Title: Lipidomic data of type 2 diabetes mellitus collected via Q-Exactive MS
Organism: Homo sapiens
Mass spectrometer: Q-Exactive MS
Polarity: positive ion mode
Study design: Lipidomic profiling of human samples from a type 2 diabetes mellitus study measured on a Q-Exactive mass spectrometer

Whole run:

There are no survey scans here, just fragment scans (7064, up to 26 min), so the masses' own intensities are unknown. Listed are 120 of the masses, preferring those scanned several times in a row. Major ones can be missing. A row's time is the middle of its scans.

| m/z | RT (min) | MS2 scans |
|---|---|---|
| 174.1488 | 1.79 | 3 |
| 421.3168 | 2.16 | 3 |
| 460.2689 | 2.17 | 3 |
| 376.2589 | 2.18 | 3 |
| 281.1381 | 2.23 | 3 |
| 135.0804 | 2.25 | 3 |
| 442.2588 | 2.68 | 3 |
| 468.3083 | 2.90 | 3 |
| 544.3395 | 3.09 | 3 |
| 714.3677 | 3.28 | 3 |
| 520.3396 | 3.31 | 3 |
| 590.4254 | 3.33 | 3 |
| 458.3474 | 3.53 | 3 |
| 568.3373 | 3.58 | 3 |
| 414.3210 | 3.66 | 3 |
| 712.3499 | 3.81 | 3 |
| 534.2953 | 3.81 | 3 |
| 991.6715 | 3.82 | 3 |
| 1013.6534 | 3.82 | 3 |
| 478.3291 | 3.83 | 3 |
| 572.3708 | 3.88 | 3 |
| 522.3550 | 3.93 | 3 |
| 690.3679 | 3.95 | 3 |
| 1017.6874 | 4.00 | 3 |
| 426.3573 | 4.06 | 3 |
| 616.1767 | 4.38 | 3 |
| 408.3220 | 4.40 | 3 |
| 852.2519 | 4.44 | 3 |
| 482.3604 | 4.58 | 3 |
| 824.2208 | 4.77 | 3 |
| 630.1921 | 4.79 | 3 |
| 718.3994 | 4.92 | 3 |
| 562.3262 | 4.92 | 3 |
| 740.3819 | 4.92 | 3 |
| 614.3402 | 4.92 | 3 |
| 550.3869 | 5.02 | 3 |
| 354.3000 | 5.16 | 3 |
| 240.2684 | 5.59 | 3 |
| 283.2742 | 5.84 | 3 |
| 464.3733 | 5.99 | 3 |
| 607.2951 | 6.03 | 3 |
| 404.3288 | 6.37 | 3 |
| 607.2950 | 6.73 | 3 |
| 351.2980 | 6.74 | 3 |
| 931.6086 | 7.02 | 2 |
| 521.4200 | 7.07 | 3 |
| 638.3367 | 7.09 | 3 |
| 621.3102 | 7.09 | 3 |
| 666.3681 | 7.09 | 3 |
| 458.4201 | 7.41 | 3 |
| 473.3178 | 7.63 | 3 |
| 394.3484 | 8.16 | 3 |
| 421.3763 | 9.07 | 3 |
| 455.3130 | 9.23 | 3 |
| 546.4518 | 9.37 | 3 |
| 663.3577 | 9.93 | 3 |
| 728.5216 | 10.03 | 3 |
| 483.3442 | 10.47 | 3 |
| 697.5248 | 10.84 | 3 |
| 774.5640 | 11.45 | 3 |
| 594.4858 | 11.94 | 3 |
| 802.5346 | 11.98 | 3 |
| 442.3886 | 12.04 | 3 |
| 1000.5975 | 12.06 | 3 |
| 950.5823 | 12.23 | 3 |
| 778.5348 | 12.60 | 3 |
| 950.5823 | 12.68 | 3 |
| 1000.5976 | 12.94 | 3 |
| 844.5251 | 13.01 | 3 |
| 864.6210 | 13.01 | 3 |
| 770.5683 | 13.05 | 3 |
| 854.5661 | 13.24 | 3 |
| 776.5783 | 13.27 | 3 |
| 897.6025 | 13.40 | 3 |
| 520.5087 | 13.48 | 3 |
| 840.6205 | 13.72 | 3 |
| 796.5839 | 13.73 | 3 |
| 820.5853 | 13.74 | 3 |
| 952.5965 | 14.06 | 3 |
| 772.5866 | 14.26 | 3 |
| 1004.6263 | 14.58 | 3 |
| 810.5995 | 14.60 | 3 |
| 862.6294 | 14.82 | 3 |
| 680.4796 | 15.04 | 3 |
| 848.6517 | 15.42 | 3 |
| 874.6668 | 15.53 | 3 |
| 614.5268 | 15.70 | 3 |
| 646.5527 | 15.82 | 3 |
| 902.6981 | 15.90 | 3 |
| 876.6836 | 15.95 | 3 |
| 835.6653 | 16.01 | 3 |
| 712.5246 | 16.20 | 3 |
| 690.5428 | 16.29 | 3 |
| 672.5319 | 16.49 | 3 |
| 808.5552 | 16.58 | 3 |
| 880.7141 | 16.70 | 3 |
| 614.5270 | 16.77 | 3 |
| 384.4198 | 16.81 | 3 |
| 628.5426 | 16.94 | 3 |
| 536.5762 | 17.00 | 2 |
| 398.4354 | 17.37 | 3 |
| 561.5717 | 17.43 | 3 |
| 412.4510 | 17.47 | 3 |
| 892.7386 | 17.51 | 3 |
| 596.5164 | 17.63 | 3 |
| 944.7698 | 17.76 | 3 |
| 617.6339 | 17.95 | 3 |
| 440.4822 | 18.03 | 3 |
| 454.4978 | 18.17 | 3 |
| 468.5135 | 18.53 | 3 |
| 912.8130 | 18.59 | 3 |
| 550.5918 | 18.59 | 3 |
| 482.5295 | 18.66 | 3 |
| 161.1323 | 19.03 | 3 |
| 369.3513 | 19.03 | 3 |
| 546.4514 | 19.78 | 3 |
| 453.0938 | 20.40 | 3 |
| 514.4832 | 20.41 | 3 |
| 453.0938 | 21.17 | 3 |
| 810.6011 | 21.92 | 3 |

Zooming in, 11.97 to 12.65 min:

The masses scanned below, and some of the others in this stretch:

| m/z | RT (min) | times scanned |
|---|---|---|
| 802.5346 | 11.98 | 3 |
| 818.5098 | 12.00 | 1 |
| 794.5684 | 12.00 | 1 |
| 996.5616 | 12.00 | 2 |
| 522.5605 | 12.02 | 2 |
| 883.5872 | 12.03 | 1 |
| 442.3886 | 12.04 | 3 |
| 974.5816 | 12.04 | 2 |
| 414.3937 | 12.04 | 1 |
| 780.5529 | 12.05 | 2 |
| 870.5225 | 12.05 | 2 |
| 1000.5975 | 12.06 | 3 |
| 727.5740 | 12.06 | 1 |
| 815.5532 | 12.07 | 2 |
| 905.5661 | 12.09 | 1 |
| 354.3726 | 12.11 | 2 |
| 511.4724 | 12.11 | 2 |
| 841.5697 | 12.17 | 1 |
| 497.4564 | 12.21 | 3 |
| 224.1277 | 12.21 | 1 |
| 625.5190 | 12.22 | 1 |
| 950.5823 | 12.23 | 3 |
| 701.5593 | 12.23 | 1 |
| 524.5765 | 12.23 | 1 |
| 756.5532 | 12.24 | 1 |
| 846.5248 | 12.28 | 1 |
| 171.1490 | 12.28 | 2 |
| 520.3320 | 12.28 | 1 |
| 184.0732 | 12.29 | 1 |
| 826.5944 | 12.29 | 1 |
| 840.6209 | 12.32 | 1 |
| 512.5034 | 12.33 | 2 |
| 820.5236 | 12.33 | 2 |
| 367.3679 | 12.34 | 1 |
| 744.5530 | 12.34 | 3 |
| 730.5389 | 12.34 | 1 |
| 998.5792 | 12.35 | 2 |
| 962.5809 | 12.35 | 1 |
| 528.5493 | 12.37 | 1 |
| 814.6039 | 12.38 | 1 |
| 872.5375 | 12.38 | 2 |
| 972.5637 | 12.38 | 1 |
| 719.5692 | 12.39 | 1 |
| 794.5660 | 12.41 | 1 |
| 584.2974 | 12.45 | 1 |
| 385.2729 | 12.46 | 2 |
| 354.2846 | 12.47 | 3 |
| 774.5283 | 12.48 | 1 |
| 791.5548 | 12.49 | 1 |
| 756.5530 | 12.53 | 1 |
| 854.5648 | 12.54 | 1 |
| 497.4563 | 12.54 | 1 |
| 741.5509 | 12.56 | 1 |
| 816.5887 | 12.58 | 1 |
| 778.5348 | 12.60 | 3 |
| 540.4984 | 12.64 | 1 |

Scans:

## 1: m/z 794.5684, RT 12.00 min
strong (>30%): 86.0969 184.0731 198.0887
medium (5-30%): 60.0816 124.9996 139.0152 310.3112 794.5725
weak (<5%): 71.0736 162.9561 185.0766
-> Ion formula C45H81NO8P+; adduct and structure open. Confidence 0.98. Class: Glycerophospholipids.
Peak assignments: m/z 60.0816 C3H10N+; m/z 86.0969 C5H12N+; m/z 124.9996 C2H6O4P+; m/z 139.0152 C3H8O4P+; m/z 184.0731 C5H15NO4P+; m/z 198.0887 C6H17NO4P+; m/z 310.3112 C20H40NO+; m/z 794.5725 precursor

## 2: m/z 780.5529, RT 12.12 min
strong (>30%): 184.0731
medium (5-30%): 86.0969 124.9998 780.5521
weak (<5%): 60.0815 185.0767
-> Level 3: PC 36:5 | C44H78NO8P | [M+H]+.
Peak assignments: m/z 86.0969 C5H12N+; m/z 124.9998 C2H6O4P+; m/z 184.0731 C5H15NO4P+; m/z 780.5521 precursor

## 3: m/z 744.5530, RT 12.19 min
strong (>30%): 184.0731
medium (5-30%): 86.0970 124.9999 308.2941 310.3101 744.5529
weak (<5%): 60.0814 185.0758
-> Ion formula C41H79NO8P+; adduct and structure open. Confidence 0.99. Class: Glycerophospholipids.
Peak assignments: m/z 86.0970 C5H12N+; m/z 124.9999 C2H6O4P+; m/z 184.0731 C5H15NO4P+; m/z 744.5529 precursor

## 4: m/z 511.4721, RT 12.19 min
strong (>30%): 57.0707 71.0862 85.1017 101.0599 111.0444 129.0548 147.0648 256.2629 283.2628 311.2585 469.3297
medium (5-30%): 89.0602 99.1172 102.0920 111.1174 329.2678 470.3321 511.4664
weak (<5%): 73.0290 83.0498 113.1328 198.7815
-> Ion formula C32H63O4+; adduct and structure open. Confidence 0.99. Class: Fatty Acyls.
Peak assignments: m/z 57.0707 C4H9+; m/z 71.0862 C5H11+; m/z 73.0290 C3H5O2+; m/z 83.0498 C5H7O+; m/z 85.1017 C6H13+; m/z 99.1172 C7H15+; m/z 101.0599 C5H9O2+; m/z 111.0444 C6H7O2+; m/z 111.1174 C8H15+; m/z 113.1328 C8H17+; m/z 129.0548 C6H9O3+; m/z 147.0648 C6H11O4+; m/z 311.2585 C19H35O3+

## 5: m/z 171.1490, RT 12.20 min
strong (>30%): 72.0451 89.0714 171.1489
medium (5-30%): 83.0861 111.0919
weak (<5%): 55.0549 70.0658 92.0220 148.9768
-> Ion formula C9H19N2O+; adduct and structure open. May be an in-source fragment. Confidence 1.00.
Peak assignments: m/z 55.0549 C4H7+; m/z 70.0658 C4H8N+; m/z 72.0451 C3H6NO+ loss of C6H13N; m/z 83.0861 C6H11+ loss of C3H8N2O; m/z 89.0714 C3H9N2O+ loss of C6H10; m/z 111.0919 C6H11N2+ loss of C3H8O; m/z 171.1489 precursor

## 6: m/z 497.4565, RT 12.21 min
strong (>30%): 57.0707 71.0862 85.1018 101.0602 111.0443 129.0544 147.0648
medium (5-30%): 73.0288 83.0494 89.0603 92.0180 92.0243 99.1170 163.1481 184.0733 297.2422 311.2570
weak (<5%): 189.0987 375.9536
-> Ion formula C31H61O4+; adduct and structure open. Confidence 0.99. Class: Fatty Acyls.
Peak assignments: m/z 57.0707 C4H9+; m/z 71.0862 C5H11+; m/z 73.0288 C3H5O2+; m/z 83.0494 C5H7O+; m/z 85.1018 C6H13+; m/z 99.1170 C7H15+; m/z 101.0602 C5H9O2+; m/z 111.0443 C6H7O2+; m/z 129.0544 C6H9O3+; m/z 147.0648 C6H11O4+; m/z 163.1481 C12H19+

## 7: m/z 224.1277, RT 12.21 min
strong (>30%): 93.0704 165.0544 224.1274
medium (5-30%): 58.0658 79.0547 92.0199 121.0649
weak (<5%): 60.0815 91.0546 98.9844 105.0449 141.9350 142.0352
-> Ion formula C12H18NO3+; adduct and structure open. Confidence 1.00.
Peak assignments: m/z 58.0658 C3H8N+; m/z 60.0815 C3H10N+; m/z 79.0547 C6H7+; m/z 91.0546 C7H7+; m/z 93.0704 C7H9+; m/z 121.0649 C8H9O+; m/z 165.0544 C9H9O3+ loss of C3H9N; m/z 224.1274 precursor
Structure candidates for C12H18NO3 [M]+, most likely first: tyrosine betaine, C[N+](C)(C)C(Cc1ccc(O)cc1)C(=O)O (0.10); C[N+](C)(C)CC(OC(=O)O)c1ccccc1 (in silico) (0.05); not listed (0.85)

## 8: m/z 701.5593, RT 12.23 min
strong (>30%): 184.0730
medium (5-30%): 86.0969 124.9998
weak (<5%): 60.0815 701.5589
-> [M+H]+ of SM 34:2;O2, C39H77N2O6P (rule-based lipid annotation). Sum composition; the individual chains are not resolved.
Peak assignments: m/z 86.0969 C5H12N+; m/z 124.9998 C2H6O4P+; m/z 184.0730 C5H15NO4P+; m/z 701.5589 precursor

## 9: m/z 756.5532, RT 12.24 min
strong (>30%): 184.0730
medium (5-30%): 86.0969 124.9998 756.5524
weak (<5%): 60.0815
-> PC 34:3, C42H78NO8P, [M+H]+; phosphatidylcholine by its class-specific fragments. Only the total of carbons and double bonds is known.
Peak assignments: m/z 86.0969 C5H12N+; m/z 124.9998 C2H6O4P+; m/z 184.0730 C5H15NO4P+; m/z 756.5524 precursor

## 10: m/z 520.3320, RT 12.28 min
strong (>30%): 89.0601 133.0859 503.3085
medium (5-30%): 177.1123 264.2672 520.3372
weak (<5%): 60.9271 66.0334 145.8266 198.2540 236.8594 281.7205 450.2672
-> undecaethylene glycol, OCCOCCOCCOCCOCCOCCOCCOCCOCCOCCOCCO or a close isomer (C22H46O12, [M+NH4]+). Confidence 0.93. Class: Organooxygen compounds.
Peak assignments: m/z 89.0601 C4H9O2+; m/z 133.0859 C6H13O3+; m/z 177.1123 C8H17O4+; m/z 503.3085 C22H47O12+ loss of NH3; m/z 520.3372 precursor
Structure candidates for C22H46O12 [M+NH4]+, most likely first: undecaethylene glycol, OCCOCCOCCOCCOCCOCCOCCOCCOCCOCCOCCO (0.46); not listed (0.54)

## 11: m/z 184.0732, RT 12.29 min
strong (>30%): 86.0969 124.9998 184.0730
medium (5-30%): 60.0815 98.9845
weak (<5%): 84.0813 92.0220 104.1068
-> Ion formula C5H15NO4P+; adduct and structure open. May be an in-source fragment. Confidence 1.00.
Peak assignments: m/z 60.0815 C3H10N+; m/z 84.0813 C5H10N+; m/z 86.0969 C5H12N+ loss of H3PO4; m/z 98.9845 H4O4P+ loss of C5H11N; m/z 124.9998 C2H6O4P+ loss of C3H9N; m/z 184.0730 precursor

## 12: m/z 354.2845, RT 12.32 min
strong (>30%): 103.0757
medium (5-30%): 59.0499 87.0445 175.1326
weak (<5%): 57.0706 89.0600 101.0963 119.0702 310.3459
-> Ion C17H40NO6+, likely [M+NH4]+ of C17H36O6; structure open. Confidence 0.95. Class: Organooxygen compounds.
Peak assignments: m/z 59.0499 C3H7O+; m/z 87.0445 C4H7O2+; m/z 103.0757 C5H11O2+; m/z 175.1326 C9H19O3+
Structure candidates for C17H36O6 [M+NH4]+, most likely first: CCCCOCCOCCOCOCCOCCOCCCC (0.42); not listed (0.58)

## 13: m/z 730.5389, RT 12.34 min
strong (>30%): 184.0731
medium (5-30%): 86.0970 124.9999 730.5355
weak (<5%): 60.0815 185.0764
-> phosphatidylcholine; PC 32:2; C40H76NO8P; [M+H]+.
Peak assignments: m/z 86.0970 C5H12N+; m/z 124.9999 C2H6O4P+; m/z 184.0731 C5H15NO4P+; m/z 730.5355 precursor

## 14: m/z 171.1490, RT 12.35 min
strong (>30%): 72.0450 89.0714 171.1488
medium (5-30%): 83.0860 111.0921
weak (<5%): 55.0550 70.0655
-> Ion C9H19N2O+, likely [M+H]+ of C9H18N2O; structure open. Confidence 0.92.
Peak assignments: m/z 72.0450 C3H6NO+ loss of C6H13N; m/z 83.0860 C6H11+ loss of C3H8N2O; m/z 89.0714 C3H9N2O+ loss of C6H10; m/z 111.0921 C6H11N2+ loss of C3H8O; m/z 171.1488 precursor
Structure candidates for C9H18N2O [M+H]+, most likely first: 3-Cyclohexyl-1,1-dimethylurea, CN(C)C(=O)NC1CCCCC1 (0.28); not listed (0.72)

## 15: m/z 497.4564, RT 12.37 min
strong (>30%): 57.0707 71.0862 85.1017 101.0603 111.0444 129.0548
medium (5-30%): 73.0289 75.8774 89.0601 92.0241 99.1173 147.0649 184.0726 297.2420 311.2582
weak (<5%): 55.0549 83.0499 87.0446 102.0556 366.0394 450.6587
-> Ion formula C31H61O4+; adduct and structure open. Confidence 0.99. Class: Fatty Acyls.
Peak assignments: m/z 57.0707 C4H9+; m/z 71.0862 C5H11+; m/z 73.0289 C3H5O2+; m/z 83.0499 C5H7O+; m/z 85.1017 C6H13+; m/z 87.0446 C4H7O2+; m/z 99.1173 C7H15+; m/z 101.0603 C5H9O2+; m/z 111.0444 C6H7O2+; m/z 129.0548 C6H9O3+; m/z 147.0649 C6H11O4+; m/z 311.2582 C19H35O3+

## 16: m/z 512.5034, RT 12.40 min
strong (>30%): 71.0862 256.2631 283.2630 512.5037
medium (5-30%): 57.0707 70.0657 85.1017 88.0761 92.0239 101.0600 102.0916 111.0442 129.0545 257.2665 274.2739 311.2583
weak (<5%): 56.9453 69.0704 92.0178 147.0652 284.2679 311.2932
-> Ion formula C32H66NO3+; adduct and structure open. Confidence 0.99. Class: Fatty Acyls.
Peak assignments: m/z 57.0707 C4H9+; m/z 69.0704 C5H9+; m/z 71.0862 C5H11+; m/z 85.1017 C6H13+; m/z 101.0600 C5H9O2+; m/z 111.0442 C6H7O2+; m/z 129.0545 C6H9O3+; m/z 274.2739 C16H36NO2+; m/z 283.2630 C18H35O2+; m/z 512.5037 precursor

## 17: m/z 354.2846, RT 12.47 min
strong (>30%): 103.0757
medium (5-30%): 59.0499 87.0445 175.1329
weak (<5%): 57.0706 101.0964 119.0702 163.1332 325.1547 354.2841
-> Ion C17H40NO6+, likely [M+NH4]+ of C17H36O6; structure open. Confidence 0.95. Class: Organooxygen compounds.
Peak assignments: m/z 59.0499 C3H7O+; m/z 87.0445 C4H7O2+; m/z 103.0757 C5H11O2+; m/z 175.1329 C9H19O3+; m/z 354.2841 precursor
Structure candidates for C17H36O6 [M+NH4]+, most likely first: CCCCOCCOCCOCOCCOCCOCCCC (0.42); not listed (0.58)

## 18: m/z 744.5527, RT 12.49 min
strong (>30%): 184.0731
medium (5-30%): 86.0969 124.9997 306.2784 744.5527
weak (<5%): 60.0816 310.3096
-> Ion formula C41H79NO8P+; adduct and structure open. Confidence 0.99. Class: Glycerophospholipids.
Peak assignments: m/z 86.0969 C5H12N+; m/z 124.9997 C2H6O4P+; m/z 184.0731 C5H15NO4P+; m/z 744.5527 precursor

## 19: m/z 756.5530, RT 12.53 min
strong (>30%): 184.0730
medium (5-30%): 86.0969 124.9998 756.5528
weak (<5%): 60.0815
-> Lipid: PC 34:3 (C42H78NO8P, [M+H]+). Sum composition; the individual chains are not resolved.
Peak assignments: m/z 86.0969 C5H12N+; m/z 124.9998 C2H6O4P+; m/z 184.0730 C5H15NO4P+; m/z 756.5528 precursor

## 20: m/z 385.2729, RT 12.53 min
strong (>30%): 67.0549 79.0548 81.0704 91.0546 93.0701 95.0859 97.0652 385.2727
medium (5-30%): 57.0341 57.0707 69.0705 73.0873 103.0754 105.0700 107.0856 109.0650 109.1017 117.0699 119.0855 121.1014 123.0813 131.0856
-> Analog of 21-hydroxyprogesterone64-85-7 (CC12CCC(=O)C=C1CCC1C2CCC2(C)C(C(=O)CO)CCC12); mass difference +54.0470, +C4H6. Formula C25H36O3, [M+H]+. The link is tentative.
Peak assignments: m/z 67.0549 C5H7+; m/z 69.0705 C5H9+; m/z 79.0548 C6H7+; m/z 81.0704 C6H9+; m/z 91.0546 C7H7+; m/z 93.0701 C7H9+; m/z 95.0859 C7H11+; m/z 97.0652 C6H9O+; m/z 105.0700 C8H9+; m/z 107.0856 C8H11+; m/z 109.0650 C7H9O+; m/z 109.1017 C8H13+; m/z 117.0699 C9H9+; m/z 119.0855 C9H11+; m/z 121.1014 C9H13+; m/z 123.0813 C8H11O+; m/z 131.0856 C10H11+; m/z 385.2727 precursor

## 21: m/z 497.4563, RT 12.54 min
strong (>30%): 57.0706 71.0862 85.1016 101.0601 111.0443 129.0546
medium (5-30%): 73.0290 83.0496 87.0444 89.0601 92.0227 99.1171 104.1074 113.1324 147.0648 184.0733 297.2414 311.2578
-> Ion formula C31H61O4+; adduct and structure open. Confidence 0.99. Class: Fatty Acyls.
Peak assignments: m/z 57.0706 C4H9+; m/z 71.0862 C5H11+; m/z 73.0290 C3H5O2+; m/z 83.0496 C5H7O+; m/z 85.1016 C6H13+; m/z 87.0444 C4H7O2+; m/z 99.1171 C7H15+; m/z 101.0601 C5H9O2+; m/z 111.0443 C6H7O2+; m/z 113.1324 C8H17+; m/z 129.0546 C6H9O3+; m/z 147.0648 C6H11O4+

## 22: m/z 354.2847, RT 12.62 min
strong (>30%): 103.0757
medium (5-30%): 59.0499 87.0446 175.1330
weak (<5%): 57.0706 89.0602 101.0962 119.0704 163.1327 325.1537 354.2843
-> Ion C17H40NO6+, likely [M+NH4]+ of C17H36O6; structure open. Confidence 0.95. Class: Organooxygen compounds.
Peak assignments: m/z 59.0499 C3H7O+; m/z 87.0446 C4H7O2+; m/z 103.0757 C5H11O2+; m/z 175.1330 C9H19O3+; m/z 354.2843 precursor
Structure candidates for C17H36O6 [M+NH4]+, most likely first: CCCCOCCOCCOCOCCOCCOCCCC (0.42); not listed (0.58)

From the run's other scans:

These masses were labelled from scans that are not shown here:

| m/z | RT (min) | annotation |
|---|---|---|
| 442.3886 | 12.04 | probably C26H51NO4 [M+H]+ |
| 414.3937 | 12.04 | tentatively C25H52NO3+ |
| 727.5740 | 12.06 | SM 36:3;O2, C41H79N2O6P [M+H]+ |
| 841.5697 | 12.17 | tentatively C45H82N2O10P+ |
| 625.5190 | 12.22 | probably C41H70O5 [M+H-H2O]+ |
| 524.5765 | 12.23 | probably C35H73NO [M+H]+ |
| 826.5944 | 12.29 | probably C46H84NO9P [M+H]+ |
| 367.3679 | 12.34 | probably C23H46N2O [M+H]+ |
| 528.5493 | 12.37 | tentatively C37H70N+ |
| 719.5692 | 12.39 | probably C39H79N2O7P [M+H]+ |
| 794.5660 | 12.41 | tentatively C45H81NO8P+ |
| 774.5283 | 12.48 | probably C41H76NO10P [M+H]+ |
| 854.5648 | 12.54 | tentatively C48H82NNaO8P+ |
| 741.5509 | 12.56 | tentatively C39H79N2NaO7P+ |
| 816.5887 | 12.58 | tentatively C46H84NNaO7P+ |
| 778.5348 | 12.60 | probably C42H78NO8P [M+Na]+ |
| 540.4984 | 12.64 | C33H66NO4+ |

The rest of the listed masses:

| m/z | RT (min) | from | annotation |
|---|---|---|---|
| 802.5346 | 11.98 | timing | probably [M+Na]+ of the molecule that gives 780.5529 (PC 36:5) |
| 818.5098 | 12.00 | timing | probably [M+K]+ of the molecule that gives 780.5529 (PC 36:5) |
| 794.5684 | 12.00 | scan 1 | C45H81NO8P+ |
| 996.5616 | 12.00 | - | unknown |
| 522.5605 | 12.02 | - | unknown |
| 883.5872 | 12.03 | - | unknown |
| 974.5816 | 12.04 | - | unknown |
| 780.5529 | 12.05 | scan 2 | PC 36:5, C44H78NO8P [M+H]+ |
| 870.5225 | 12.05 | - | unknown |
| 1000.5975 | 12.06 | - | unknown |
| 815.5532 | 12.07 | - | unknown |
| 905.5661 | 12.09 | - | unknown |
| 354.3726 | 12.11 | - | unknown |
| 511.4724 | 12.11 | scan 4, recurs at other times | C32H63O4+ (perhaps background, or a peak's tail) |
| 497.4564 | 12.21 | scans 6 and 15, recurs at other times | C31H61O4+ (perhaps background, or a peak's tail) |
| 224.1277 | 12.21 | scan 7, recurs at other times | C12H18NO3+ (perhaps background, or a peak's tail) |
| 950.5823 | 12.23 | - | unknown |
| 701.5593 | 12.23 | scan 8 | SM 34:2;O2, C39H77N2O6P [M+H]+ |
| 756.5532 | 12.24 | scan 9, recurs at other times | PC 34:3, C42H78NO8P [M+H]+ (perhaps background, or a peak's tail) |
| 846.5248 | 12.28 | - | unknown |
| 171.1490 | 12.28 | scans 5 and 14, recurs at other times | probably C9H18N2O [M+H]+ (perhaps background, or a peak's tail) |
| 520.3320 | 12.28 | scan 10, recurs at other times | undecaethylene glycol or an isomer, C22H46O12 [M+NH4]+, usually a lab contaminant (perhaps background, or a peak's tail) |
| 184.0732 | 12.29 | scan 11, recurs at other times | C5H15NO4P+ (perhaps background, or a peak's tail) |
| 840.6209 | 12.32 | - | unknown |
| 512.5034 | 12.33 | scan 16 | C32H66NO3+ |
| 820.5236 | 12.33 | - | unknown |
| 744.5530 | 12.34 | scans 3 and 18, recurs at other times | C41H79NO8P+ (perhaps background, or a peak's tail) |
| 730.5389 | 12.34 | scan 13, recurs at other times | PC 32:2, C40H76NO8P [M+H]+ (perhaps background, or a peak's tail) |
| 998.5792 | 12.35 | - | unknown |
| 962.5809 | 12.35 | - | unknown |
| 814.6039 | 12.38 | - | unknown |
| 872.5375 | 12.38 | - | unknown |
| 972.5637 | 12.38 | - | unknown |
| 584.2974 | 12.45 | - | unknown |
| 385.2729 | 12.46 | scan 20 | probably C25H36O3 [M+H]+ |
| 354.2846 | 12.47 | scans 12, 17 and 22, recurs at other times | probably C17H36O6 [M+NH4]+ (perhaps background, or a peak's tail) |
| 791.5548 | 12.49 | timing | probably [M+NH4]+ of the molecule that gives 774.5283 (C41H76NO10P) |
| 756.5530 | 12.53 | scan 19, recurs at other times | PC 34:3, C42H78NO8P [M+H]+ (perhaps background, or a peak's tail) |
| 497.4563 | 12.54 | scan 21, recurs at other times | C31H61O4+ (perhaps background, or a peak's tail) |

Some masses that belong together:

- At 12.05 min, 3 masses probably come from one molecule, PC 36:5 (C44H78NO8P): 780.5529 [M+H]+, 802.5346 [M+Na]+ and 818.5098 [M+K]+.
- At 12.48 min, 2 masses probably come from one molecule, C41H76NO10P: 774.5283 [M+H]+ and 791.5548 [M+NH4]+.